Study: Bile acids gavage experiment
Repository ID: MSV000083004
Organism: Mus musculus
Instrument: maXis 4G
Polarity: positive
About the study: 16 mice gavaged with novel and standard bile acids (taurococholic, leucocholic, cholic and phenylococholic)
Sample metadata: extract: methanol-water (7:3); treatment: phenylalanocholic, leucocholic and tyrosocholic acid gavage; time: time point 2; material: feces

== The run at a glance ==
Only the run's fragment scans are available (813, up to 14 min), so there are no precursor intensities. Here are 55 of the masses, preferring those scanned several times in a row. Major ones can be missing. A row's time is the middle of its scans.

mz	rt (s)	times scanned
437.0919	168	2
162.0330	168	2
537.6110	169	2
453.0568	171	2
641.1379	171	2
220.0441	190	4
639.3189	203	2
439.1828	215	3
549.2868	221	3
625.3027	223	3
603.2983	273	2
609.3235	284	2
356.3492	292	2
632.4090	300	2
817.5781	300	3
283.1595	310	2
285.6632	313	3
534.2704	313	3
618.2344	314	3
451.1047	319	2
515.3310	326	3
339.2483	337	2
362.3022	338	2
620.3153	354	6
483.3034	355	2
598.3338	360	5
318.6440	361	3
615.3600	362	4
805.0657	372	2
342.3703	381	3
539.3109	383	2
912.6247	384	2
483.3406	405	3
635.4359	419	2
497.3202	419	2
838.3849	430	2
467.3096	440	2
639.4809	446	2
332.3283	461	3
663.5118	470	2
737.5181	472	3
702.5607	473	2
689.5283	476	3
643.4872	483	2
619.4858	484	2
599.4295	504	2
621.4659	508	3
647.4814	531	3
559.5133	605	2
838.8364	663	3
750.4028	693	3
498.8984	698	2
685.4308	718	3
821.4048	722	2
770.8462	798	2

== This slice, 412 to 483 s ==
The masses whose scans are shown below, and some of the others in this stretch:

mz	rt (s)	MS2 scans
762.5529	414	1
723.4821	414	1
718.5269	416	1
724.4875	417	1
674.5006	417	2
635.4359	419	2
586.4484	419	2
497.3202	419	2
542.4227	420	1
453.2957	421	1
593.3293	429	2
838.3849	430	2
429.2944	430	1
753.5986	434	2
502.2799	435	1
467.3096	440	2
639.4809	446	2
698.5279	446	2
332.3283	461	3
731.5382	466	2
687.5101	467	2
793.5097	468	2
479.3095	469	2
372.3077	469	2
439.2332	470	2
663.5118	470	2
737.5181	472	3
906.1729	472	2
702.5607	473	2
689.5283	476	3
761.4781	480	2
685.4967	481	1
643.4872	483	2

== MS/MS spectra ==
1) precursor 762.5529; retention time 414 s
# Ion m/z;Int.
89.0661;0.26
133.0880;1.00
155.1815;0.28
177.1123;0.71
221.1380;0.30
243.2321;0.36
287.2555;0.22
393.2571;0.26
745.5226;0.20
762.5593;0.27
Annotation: Tentative composition C37H80NO14+. (p = 0.75).
Peak assignments:
m/z 177.1123 C8H17O4+
m/z 221.1380 C10H21O5+
m/z 243.2321 C15H31O2+
m/z 393.2571 C30H33+
m/z 762.5593 C37H80NO14+ (precursor)

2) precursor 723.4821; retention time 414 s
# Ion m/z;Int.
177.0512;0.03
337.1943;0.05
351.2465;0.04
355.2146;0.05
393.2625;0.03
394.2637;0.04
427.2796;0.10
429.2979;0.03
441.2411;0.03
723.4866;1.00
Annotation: Tentative composition C35H72NaO13+. This ion alone may not settle the call.

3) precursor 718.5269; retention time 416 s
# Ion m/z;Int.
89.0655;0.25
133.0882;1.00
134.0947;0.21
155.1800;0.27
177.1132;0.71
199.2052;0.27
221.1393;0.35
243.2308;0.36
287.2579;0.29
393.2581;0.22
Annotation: Tentative composition C35H76NO13+. (p = 0.75).
Peak assignments:
m/z 155.1800 C11H23+
m/z 177.1132 C8H17O4+
m/z 199.2052 C13H27O+
m/z 221.1393 C10H21O5+
m/z 243.2308 C15H31O2+
m/z 287.2579 C17H35O3+

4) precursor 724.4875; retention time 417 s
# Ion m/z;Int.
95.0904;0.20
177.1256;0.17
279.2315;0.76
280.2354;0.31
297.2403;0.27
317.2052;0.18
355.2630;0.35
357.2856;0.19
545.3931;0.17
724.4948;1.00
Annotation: Not annotated.

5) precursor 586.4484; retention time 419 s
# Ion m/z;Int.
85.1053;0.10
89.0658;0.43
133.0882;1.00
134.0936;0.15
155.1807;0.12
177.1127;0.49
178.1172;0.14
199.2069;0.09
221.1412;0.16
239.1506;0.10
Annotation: Fragments with one fitting formula: 155.1807 C11H23+.

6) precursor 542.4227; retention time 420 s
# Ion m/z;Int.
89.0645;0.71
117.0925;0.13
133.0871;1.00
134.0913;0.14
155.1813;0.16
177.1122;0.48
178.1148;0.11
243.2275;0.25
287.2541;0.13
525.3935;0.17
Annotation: Tentative composition C27H60NO9+.

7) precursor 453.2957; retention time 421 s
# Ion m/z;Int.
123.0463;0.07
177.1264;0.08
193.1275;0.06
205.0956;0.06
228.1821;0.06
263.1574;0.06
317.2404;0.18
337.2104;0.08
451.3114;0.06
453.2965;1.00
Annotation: Tentative composition C27H42NaO4+. This ion alone may not settle the call.

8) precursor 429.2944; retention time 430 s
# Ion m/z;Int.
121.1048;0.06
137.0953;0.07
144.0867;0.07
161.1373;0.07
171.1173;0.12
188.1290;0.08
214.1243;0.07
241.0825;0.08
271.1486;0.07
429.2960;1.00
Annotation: Tentative composition C25H42NaO4+. This ion alone may not settle the call.

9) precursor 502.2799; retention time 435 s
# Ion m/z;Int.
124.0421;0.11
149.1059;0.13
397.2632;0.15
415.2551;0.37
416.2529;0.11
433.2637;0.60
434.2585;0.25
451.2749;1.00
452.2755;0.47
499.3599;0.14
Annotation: Formula candidates: C25H44NO7S+, score 0.35.

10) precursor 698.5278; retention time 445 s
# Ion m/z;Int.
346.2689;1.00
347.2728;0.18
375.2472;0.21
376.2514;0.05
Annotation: Formula candidates: C36H77NO9P+, score 0.19.

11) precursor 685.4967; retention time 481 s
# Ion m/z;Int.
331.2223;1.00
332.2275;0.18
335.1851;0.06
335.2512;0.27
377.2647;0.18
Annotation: Formula candidates: C37H69N2O9+, score 0.10.

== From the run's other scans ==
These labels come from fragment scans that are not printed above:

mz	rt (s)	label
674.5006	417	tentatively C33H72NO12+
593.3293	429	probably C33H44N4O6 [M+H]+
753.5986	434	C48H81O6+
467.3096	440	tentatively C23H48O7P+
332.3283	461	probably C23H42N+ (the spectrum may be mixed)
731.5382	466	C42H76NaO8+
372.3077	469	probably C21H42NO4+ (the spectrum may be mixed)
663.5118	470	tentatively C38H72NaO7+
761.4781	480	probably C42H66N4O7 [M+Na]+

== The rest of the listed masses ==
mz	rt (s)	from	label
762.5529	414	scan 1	tentatively C37H80NO14+
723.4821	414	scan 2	tentatively C35H72NaO13+
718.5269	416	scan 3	tentatively C35H76NO13+
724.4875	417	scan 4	unassigned
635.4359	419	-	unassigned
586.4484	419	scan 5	unassigned
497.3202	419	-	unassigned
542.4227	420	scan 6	tentatively C27H60NO9+
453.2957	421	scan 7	tentatively C27H42NaO4+
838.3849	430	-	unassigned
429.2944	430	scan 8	tentatively C25H42NaO4+
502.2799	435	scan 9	unassigned
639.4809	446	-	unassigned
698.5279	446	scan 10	unassigned
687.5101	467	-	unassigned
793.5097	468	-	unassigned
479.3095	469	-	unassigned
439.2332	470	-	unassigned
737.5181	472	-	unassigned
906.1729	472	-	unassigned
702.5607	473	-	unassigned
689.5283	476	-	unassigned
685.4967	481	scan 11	unassigned
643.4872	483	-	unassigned